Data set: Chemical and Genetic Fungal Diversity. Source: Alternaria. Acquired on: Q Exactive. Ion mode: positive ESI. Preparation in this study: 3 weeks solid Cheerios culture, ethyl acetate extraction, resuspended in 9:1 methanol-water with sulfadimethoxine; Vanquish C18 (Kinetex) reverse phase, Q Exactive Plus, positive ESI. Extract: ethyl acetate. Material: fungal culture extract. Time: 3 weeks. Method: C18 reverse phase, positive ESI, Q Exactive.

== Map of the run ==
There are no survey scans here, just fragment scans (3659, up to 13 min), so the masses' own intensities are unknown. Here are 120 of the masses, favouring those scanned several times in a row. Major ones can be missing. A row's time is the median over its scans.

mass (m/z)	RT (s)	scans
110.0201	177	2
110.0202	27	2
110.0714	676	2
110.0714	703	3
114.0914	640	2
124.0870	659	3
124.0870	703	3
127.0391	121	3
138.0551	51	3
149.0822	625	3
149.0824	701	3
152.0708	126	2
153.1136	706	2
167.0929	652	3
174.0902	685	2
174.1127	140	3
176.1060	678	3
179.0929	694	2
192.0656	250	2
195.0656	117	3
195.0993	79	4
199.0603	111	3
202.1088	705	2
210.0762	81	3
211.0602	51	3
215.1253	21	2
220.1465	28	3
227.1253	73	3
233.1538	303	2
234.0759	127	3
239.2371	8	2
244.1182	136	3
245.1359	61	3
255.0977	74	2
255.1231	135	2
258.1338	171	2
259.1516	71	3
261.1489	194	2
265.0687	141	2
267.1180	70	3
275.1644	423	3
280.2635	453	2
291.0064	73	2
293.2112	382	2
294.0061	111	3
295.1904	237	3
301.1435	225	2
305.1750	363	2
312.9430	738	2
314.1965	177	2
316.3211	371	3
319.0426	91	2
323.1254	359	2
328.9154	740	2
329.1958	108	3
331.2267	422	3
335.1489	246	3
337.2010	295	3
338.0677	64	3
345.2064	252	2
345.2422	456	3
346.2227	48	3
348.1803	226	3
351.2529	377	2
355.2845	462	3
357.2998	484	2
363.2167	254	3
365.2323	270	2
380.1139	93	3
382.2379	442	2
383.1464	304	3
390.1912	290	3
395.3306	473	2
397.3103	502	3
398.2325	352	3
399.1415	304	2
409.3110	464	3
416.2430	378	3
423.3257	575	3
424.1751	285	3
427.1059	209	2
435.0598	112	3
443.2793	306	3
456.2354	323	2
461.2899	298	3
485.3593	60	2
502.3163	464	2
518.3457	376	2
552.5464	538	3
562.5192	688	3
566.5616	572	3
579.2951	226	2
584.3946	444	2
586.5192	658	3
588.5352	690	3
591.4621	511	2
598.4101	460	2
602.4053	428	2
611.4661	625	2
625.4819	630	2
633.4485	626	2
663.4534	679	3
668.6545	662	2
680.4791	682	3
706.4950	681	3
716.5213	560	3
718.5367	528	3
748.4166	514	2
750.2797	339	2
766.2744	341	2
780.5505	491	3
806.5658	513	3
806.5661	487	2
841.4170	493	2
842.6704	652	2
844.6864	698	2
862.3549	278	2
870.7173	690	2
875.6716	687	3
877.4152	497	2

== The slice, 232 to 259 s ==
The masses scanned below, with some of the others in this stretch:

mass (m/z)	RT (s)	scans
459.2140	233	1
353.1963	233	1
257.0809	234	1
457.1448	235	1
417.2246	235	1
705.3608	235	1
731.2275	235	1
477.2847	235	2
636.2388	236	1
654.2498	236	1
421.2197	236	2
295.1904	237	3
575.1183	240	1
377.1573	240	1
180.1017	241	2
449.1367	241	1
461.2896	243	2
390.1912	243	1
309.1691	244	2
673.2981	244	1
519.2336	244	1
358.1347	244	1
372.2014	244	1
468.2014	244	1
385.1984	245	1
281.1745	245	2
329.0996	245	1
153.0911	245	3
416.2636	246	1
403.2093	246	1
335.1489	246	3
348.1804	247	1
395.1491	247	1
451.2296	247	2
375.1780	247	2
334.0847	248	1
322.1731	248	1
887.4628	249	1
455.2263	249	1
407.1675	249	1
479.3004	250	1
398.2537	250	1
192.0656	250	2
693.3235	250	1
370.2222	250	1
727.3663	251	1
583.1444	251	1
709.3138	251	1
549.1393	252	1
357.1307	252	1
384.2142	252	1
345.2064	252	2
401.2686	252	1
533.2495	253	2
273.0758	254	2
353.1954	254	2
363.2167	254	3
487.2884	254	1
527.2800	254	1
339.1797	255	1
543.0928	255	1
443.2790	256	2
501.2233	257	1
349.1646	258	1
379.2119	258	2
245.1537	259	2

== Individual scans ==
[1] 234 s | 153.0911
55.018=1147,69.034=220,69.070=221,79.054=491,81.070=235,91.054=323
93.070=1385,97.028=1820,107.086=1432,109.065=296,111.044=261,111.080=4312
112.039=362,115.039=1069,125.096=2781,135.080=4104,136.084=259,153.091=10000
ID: The ion is C9H13O2+.
Peak formulas, by exact mass: 55.018 C3H3O+ (C6H10O lost); 69.034 C4H5O+ (C5H8O lost); 69.070 C5H9+ (C4H4O2 lost); 79.054 C6H7+ (C3H6O2 lost); 81.070 C6H9+ (C3H4O2 lost); 91.054 C7H7+ (C2H6O2 lost); 93.070 C7H9+ (C2H4O2 lost); 97.028 C5H5O2+ (C4H8 lost); 107.086 C8H11+ (CH2O2 lost); 109.065 C7H9O+ (C2H4O lost); 111.044 C6H7O2+ (C3H6 lost); 111.080 C7H11O+ (C2H2O lost); 125.096 C8H13O+ (CO lost); 135.080 C9H11O+ (H2O lost); 153.091 C9H13O2+ (precursor)

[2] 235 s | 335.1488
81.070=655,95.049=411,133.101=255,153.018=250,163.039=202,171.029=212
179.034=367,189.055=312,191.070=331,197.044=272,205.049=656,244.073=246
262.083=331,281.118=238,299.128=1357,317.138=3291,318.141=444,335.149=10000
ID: Ion formula probably C18H23O6+.
Peak formulas, by exact mass: 81.070 C6H9+; 95.049 C6H7O+; 133.101 C10H13+; 153.018 C7H5O4+; 163.039 C9H7O3+; 171.029 C7H7O5+; 179.034 C9H7O4+; 189.055 C11H9O3+; 191.070 C11H11O3+; 197.044 C9H9O5+; 205.049 C11H9O4+; 262.083 C14H14O5+•; 281.118 C18H17O3+ (3 H2O lost); 299.128 C18H19O4+ (2 H2O lost); 317.138 C18H21O5+ (H2O lost); 335.149 C18H23O6+ (precursor)

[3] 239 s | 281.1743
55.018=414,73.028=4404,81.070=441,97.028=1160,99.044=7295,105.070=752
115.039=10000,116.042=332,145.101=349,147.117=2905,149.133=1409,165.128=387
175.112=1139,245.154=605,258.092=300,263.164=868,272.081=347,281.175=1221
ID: Likely formula C16H24O4 ([M+H]+, ion C16H25O4+).
Peak formulas, by exact mass: 55.018 C3H3O+; 73.028 C3H5O2+; 81.070 C6H9+; 97.028 C5H5O2+; 99.044 C5H7O2+; 105.070 C8H9+; 115.039 C5H7O3+; 147.117 C11H15+; 149.133 C11H17+; 175.112 C12H15O+; 245.154 C16H21O2+ (2 H2O lost); 263.164 C16H23O3+ (H2O lost); 281.175 C16H25O4+ (precursor)

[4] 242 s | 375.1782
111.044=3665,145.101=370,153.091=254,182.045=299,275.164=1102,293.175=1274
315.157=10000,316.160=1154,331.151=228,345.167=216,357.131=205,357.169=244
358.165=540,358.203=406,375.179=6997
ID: Likely formula C19H28O6 ([M+Na]+, ion C19H28NaO6+).
Ranked candidates for C19H28O6 [M+Na]+: CC(=O)OCC12OC3C=C(C)C(O)CC3(C)C1(C)CCC2OC(C)=O: 8%; C=CC(C)C(=O)C=C(CCC(=C)COC(C)=O)C(C)(O)COC(C)=O: 3%; other: 89%
Peak formulas, by exact mass: 111.044 C6H7O2+; 275.164 C17H23O3+; 293.175 C17H25O4+ (C2H3NaO2 lost); 315.157 C17H24NaO4+ (C2H4O2 lost); 375.179 C19H28NaO6+ (precursor)

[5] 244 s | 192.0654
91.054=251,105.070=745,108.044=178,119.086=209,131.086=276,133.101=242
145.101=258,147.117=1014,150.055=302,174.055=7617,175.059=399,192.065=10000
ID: The ion is C10H10NO3+.
Peak formulas, by exact mass: 105.070 C8H9+ (C2HNO3 lost); 174.055 C10H8NO2+ (H2O lost); 192.065 C10H10NO3+ (precursor)

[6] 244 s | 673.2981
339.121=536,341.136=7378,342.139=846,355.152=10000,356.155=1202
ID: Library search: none. Ranked ion formulas (unconfirmed): C37H46NaO10+, score 0.60. If right, neutral C37H46O10, [M+Na]+. If C37H46NaO10+: peaks explained: 355.152 C19H24NaO5+, 341.136 C18H22NaO5+, 339.121 C18H20NaO5+.

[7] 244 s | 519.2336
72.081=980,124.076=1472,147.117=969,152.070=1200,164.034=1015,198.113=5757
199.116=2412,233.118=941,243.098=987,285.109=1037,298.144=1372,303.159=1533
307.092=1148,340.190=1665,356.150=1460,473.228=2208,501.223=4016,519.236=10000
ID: Likely formula C26H34N2O9 ([M+H]+, ion C26H35N2O9+).
Peak formulas, by exact mass: 72.081 C4H10N+; 124.076 C7H10NO+; 147.117 C11H15+; 152.070 C8H10NO2+; 164.034 C8H6NO3+; 198.113 C10H16NO3+; 233.118 C14H17O3+; 243.098 C10H15N2O5+; 285.109 C12H17N2O6+; 298.144 C18H20NO3+; 303.159 C18H23O4+; 307.092 C14H15N2O6+; 340.190 C21H26NO3+; 356.150 C20H22NO5+; 473.228 C25H33N2O7+ (CH2O2 lost); 501.223 C26H33N2O8+ (H2O lost); 519.236 C26H35N2O9+ (precursor)

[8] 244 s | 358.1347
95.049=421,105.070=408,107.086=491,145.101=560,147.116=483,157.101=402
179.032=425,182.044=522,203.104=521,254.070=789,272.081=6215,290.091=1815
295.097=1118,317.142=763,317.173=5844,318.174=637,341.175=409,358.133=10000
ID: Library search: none. No formula scored well. Small ions: 147.116 C11H15+, 145.101 C11H13+, 107.086 C8H11+, 105.070 C8H9+, 95.049 C6H7O+.

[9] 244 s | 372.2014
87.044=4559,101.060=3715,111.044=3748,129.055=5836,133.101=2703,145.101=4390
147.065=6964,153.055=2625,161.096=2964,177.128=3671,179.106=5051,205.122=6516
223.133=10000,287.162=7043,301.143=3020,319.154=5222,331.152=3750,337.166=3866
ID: The ion is C18H30NO7+.
Peak formulas, by exact mass: 87.044 C4H7O2+; 101.060 C5H9O2+; 111.044 C6H7O2+; 129.055 C6H9O3+; 133.101 C10H13+; 145.101 C11H13+; 147.065 C6H11O4+; 153.055 C8H9O3+; 161.096 C11H13O+; 177.128 C12H17O+; 179.106 C11H15O2+; 205.122 C13H17O2+; 223.133 C13H19O3+; 301.143 C18H21O4+; 319.154 C18H23O5+ (2 H2O + NH3 lost); 337.166 C18H25O6+ (H2O + NH3 lost)

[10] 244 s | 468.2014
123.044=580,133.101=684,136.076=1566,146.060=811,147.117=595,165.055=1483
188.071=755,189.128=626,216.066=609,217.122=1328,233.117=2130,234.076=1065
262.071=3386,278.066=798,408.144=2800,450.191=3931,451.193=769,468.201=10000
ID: The ion is C26H30NO7+.
Peak formulas, by exact mass: 123.044 C7H7O2+; 133.101 C10H13+; 136.076 C8H10NO+; 146.060 C9H8NO+; 147.117 C11H15+; 165.055 C9H9O3+; 188.071 C11H10NO2+; 189.128 C13H17O+; 216.066 C12H10NO3+; 217.122 C14H17O2+; 233.117 C14H17O3+; 234.076 C12H12NO4+; 262.071 C13H12NO5+; 278.066 C13H12NO6+; 408.144 C23H22NO6+ (C3H8O lost); 450.191 C26H28NO6+ (H2O lost); 468.201 C26H30NO7+ (precursor)

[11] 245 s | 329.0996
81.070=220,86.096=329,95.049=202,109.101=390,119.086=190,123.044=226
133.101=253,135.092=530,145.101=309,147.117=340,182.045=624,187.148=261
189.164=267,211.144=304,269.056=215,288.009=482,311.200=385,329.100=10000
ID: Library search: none. No formula scored well. Small ions: 147.117 C11H15+, 145.101 C11H13+, 135.092 C8H11N2+, 133.101 C10H13+, 123.044 C7H7O2+, 119.086 C9H11+, 109.101 C8H13+, 95.049 C6H7O+, 86.096 C5H12N+, 81.070 C6H9+. Possible markers: 86.096 (leucine or isoleucine immonium).

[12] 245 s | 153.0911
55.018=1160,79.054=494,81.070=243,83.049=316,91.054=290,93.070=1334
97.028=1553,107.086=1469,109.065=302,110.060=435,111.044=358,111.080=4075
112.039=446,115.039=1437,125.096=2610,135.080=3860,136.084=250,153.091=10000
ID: The ion is C9H13O2+.
Peak formulas, by exact mass: 55.018 C3H3O+ (C6H10O lost); 79.054 C6H7+ (C3H6O2 lost); 81.070 C6H9+ (C3H4O2 lost); 83.049 C5H7O+ (C4H6O lost); 91.054 C7H7+ (C2H6O2 lost); 93.070 C7H9+ (C2H4O2 lost); 97.028 C5H5O2+ (C4H8 lost); 107.086 C8H11+ (CH2O2 lost); 109.065 C7H9O+ (C2H4O lost); 111.044 C6H7O2+ (C3H6 lost); 111.080 C7H11O+ (C2H2O lost); 125.096 C8H13O+ (CO lost); 135.080 C9H11O+ (H2O lost); 153.091 C9H13O2+ (precursor)

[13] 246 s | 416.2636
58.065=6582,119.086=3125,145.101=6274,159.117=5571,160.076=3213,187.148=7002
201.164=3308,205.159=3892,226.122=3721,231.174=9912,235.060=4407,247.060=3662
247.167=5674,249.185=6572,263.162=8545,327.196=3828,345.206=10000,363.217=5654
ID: Ion formula probably C21H38NO7+.
Peak formulas, by exact mass: 119.086 C9H11+; 145.101 C11H13+; 159.117 C12H15+; 160.076 C10H10NO+; 187.148 C14H19+; 201.164 C15H21+; 205.159 C14H21O+; 226.122 C15H16NO+; 249.185 C16H25O2+; 327.196 C21H27O3+; 345.206 C21H29O4+; 363.217 C21H31O5+ (2 H2O + NH3 lost)

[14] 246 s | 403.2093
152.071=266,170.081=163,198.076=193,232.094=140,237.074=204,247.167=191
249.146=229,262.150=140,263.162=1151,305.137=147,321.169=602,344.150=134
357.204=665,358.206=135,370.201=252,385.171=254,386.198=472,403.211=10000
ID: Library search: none. No formula scored well. Precursor loses CH2O2 to 357.204. Small ions: 170.081 C8H12NO3+, 152.071 C8H10NO2+.

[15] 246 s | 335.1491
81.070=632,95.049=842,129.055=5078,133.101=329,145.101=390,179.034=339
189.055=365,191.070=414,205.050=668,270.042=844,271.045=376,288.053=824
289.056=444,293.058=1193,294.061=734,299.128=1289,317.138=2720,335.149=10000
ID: Ion formula probably C18H23O6+.
Peak formulas, by exact mass: 81.070 C6H9+; 95.049 C6H7O+; 129.055 C6H9O3+; 133.101 C10H13+; 145.101 C11H13+; 179.034 C9H7O4+; 189.055 C11H9O3+; 191.070 C11H11O3+; 205.050 C11H9O4+; 299.128 C18H19O4+ (2 H2O lost); 317.138 C18H21O5+ (H2O lost); 335.149 C18H23O6+ (precursor)

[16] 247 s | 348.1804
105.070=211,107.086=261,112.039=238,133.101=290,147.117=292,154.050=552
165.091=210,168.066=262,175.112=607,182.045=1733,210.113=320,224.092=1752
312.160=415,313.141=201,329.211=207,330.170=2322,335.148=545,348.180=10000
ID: Likely formula C19H25NO5 ([M+H]+, ion C19H26NO5+).
Peak formulas, by exact mass: 105.070 C8H9+; 107.086 C8H11+; 112.039 C5H6NO2+; 133.101 C10H13+; 147.117 C11H15+; 154.050 C7H8NO3+; 165.091 C10H13O2+; 168.066 C8H10NO3+; 175.112 C12H15O+; 182.045 C8H8NO4+; 210.113 C11H16NO3+; 224.092 C11H14NO4+; 312.160 C19H22NO3+ (2 H2O lost); 330.170 C19H24NO4+ (H2O lost); 348.180 C19H26NO5+ (precursor)

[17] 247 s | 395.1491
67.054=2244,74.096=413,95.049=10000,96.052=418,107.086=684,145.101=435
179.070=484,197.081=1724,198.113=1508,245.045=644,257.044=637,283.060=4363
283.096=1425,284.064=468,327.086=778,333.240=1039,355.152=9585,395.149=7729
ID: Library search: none. No formula scored well. Small ions: 107.086 C8H11+, 95.049 C6H7O+, 67.054 C5H7+.

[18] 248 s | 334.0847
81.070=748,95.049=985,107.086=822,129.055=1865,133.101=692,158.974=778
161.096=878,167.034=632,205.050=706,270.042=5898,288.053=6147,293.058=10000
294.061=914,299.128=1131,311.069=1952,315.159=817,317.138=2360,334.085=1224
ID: Likely metal adduct ion.

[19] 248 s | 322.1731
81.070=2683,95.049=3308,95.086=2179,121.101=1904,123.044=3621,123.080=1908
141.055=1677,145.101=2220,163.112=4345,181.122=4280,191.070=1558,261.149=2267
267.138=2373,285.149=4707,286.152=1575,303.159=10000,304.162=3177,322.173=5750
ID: Likely formula C18H24O5 ([M+H]+, ion C18H25O5+). What was isolated is the M+1 isotope of that ion.

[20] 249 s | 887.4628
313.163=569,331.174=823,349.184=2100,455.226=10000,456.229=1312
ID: Likely formula C22H32N4O5 ([2M+Na]+, ion C44H64N8NaO10+). This ion alone may not settle the call.

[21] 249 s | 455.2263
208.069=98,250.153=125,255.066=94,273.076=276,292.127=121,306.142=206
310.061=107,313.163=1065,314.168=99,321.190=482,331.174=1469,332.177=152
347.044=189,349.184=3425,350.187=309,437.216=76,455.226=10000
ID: Comes out with scan 20, and the two masses fit one molecule, C22H32N4O5, as [2M+Na]+ there and [M+Na]+ here. Tentatively CC(C)CC1NC(=O)C(C)N(C)C(=O)CNC(=O)C(C(O)c2ccccc2)N(C)C1=O or a related isomer (C22H32N4O5, [M+Na]+).
Peak formulas, by exact mass: 273.076 C15H13O5+; 306.142 C13H21N3NaO4+; 313.163 C15H22N4NaO2+; 321.190 C14H26N4NaO3+; 331.174 C15H24N4NaO3+; 349.184 C15H26N4NaO4+; 455.226 C22H32N4NaO5+ (precursor)

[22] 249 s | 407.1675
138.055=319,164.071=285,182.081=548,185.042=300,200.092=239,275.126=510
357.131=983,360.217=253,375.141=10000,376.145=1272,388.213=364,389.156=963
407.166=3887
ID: Likely formula C19H28O8 ([M+Na]+, ion C19H28NaO8+).
Peak formulas, by exact mass: 275.126 C14H20NaO4+; 375.141 C18H24NaO7+ (CH4O lost); 389.156 C19H26NaO7+ (H2O lost); 407.166 C19H28NaO8+ (precursor)

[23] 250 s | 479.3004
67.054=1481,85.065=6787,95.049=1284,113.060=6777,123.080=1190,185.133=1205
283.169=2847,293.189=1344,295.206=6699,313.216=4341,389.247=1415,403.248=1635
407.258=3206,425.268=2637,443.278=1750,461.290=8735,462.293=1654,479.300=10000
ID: Likely formula C27H42O7 ([M+H]+, ion C27H43O7+).
Peak formulas, by exact mass: 67.054 C5H7+; 85.065 C5H9O+; 95.049 C6H7O+; 113.060 C6H9O2+; 123.080 C8H11O+; 185.133 C14H17+; 313.216 C21H29O2+; 389.247 C27H33O2+; 403.248 C24H35O5+ (C3H8O2 lost); 407.258 C27H35O3+; 425.268 C27H37O4+ (3 H2O lost); 443.278 C27H39O5+ (2 H2O lost); 461.290 C27H41O6+ (H2O lost); 479.300 C27H43O7+ (precursor)

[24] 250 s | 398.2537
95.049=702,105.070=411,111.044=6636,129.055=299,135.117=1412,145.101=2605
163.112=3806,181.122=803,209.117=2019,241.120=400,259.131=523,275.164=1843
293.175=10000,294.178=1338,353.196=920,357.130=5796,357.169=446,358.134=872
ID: Ion formula probably C21H36NO6+. A better scan would help confirm this.
Peak formulas, by exact mass: 95.049 C6H7O+; 105.070 C8H9+; 111.044 C6H7O2+; 135.117 C10H15+; 145.101 C11H13+; 163.112 C11H15O+; 181.122 C11H17O2+; 209.117 C12H17O3+; 293.175 C17H25O4+; 353.196 C19H29O6+ (C2H7N lost)

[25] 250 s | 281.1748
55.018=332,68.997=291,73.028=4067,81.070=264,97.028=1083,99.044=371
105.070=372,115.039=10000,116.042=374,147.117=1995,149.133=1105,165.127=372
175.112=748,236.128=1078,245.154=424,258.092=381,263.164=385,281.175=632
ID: Likely formula C16H24O4 ([M+H]+, ion C16H25O4+).
Peak formulas, by exact mass: 73.028 C3H5O2+; 97.028 C5H5O2+; 115.039 C5H7O3+; 147.117 C11H15+; 149.133 C11H17+; 175.112 C12H15O+; 245.154 C16H21O2+ (2 H2O lost); 281.175 C16H25O4+ (precursor)

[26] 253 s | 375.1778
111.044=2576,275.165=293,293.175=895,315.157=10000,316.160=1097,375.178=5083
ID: Likely formula C19H28O6 ([M+Na]+, ion C19H28NaO6+).
Ranked candidates for C19H28O6 [M+Na]+: CC(=O)OCC12OC3C=C(C)C(O)CC3(C)C1(C)CCC2OC(C)=O: 8%; C=CC(C)C(=O)C=C(CCC(=C)COC(C)=O)C(C)(O)COC(C)=O: 3%; other: 89%
Peak formulas, by exact mass: 111.044 C6H7O2+; 293.175 C17H25O4+ (C2H3NaO2 lost); 315.157 C17H24NaO4+ (C2H4O2 lost); 375.178 C19H28NaO6+ (precursor)

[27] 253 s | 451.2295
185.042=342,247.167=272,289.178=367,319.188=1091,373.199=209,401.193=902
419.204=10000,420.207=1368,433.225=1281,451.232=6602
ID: Likely formula C22H36O8 ([M+Na]+, ion C22H36NaO8+).
Peak formulas, by exact mass: 319.188 C17H28NaO4+; 419.204 C21H32NaO7+ (CH4O lost); 451.232 C22H36NaO8+ (precursor)

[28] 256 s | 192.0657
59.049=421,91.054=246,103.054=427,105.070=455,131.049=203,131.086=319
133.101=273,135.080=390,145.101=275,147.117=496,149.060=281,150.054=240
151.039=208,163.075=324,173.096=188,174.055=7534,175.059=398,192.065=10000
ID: The ion is C10H10NO3+.
Peak formulas, by exact mass: 103.054 C8H7+ (C2H3NO3 lost); 105.070 C8H9+ (C2HNO3 lost); 174.055 C10H8NO2+ (H2O lost); 192.065 C10H10NO3+ (precursor)

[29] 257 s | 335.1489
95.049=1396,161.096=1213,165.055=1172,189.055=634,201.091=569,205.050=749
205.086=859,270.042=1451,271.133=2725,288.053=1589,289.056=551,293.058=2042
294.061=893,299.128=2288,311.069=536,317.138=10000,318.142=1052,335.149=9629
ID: The ion is C18H23O6+.
Peak formulas, by exact mass: 95.049 C6H7O+; 161.096 C11H13O+; 165.055 C9H9O3+; 189.055 C11H9O3+; 201.091 C13H13O2+; 205.050 C11H9O4+; 205.086 C12H13O3+; 271.133 C17H19O3+ (CH2O2 + H2O lost); 299.128 C18H19O4+ (2 H2O lost); 317.138 C18H21O5+ (H2O lost); 335.149 C18H23O6+ (precursor)

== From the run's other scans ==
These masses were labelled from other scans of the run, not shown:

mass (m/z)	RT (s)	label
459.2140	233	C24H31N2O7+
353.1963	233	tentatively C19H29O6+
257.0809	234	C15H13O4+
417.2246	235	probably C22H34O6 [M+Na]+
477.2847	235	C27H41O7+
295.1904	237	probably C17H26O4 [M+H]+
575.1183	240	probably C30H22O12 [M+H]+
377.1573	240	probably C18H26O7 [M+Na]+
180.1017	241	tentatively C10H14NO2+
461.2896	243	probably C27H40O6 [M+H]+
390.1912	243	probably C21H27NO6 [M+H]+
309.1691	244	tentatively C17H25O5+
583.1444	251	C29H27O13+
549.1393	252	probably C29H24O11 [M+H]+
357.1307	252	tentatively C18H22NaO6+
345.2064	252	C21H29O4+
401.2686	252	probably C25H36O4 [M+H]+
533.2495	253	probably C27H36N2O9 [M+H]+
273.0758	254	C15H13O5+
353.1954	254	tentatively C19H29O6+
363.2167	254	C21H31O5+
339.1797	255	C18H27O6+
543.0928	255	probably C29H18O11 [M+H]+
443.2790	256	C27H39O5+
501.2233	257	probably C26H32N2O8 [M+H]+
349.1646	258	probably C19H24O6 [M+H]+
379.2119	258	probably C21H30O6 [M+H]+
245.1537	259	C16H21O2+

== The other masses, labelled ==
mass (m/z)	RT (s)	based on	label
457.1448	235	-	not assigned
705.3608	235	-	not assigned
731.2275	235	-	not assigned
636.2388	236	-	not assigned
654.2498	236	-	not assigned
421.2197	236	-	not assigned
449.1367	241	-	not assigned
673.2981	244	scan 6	not assigned
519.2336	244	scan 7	probably C26H34N2O9 [M+H]+
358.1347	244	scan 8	not assigned
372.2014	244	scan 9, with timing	probably [M+NH4]+ of the molecule that gives 377.1573 (C18H26O7)
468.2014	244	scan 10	C26H30NO7+
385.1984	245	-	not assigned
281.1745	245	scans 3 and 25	probably C16H24O4 [M+H]+
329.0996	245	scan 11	not assigned
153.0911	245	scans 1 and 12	C9H13O2+
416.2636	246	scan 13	tentatively C21H38NO7+
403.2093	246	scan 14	not assigned
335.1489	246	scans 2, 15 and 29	tentatively C18H23O6+
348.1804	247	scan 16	probably C19H25NO5 [M+H]+
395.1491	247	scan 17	not assigned
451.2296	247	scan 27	probably C22H36O8 [M+Na]+
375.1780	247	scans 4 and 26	probably C19H28O6 [M+Na]+
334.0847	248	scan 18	probably a metal adduct ion
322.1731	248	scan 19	perhaps an isotope peak of C18H25O5+
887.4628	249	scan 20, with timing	probably [2M+Na]+ of the molecule that gives 455.2263 (C22H32N4O5)
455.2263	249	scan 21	tentatively CC(C)CC1NC(=O)C(C)N(C)C(=O)CNC(=O)C(C(O)c2ccccc2)N(C)C1=O or an isomer, C22H32N4O5 [M+Na]+
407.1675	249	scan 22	probably C19H28O8 [M+Na]+
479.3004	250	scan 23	probably C27H42O7 [M+H]+
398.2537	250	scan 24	tentatively C21H36NO6+
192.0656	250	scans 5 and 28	C10H10NO3+
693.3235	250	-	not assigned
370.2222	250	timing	probably [M+NH4]+ of the molecule that gives 375.1780 (C19H28O6)
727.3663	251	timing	probably [2M+Na]+ of the molecule that gives 375.1780 (C19H28O6)
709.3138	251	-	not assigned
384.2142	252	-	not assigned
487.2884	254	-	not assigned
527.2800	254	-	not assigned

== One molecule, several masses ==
- At 240 s, 2 masses probably come from one molecule, C18H26O7: 377.1573 [M+Na]+ and 372.2014 [M+NH4]+.
- At 247 s, 3 masses probably come from one molecule, C19H28O6: 375.1780 [M+Na]+, 370.2222 [M+NH4]+ and 727.3663 [2M+Na]+.
- At 249 s, 2 masses probably come from one molecule, tentatively CC(C)CC1NC(=O)C(C)N(C)C(=O)CNC(=O)C(C(O)c2ccccc2)N(C)C1=O or an isomer (C22H32N4O5): 455.2263 [M+Na]+ and 887.4628 [2M+Na]+.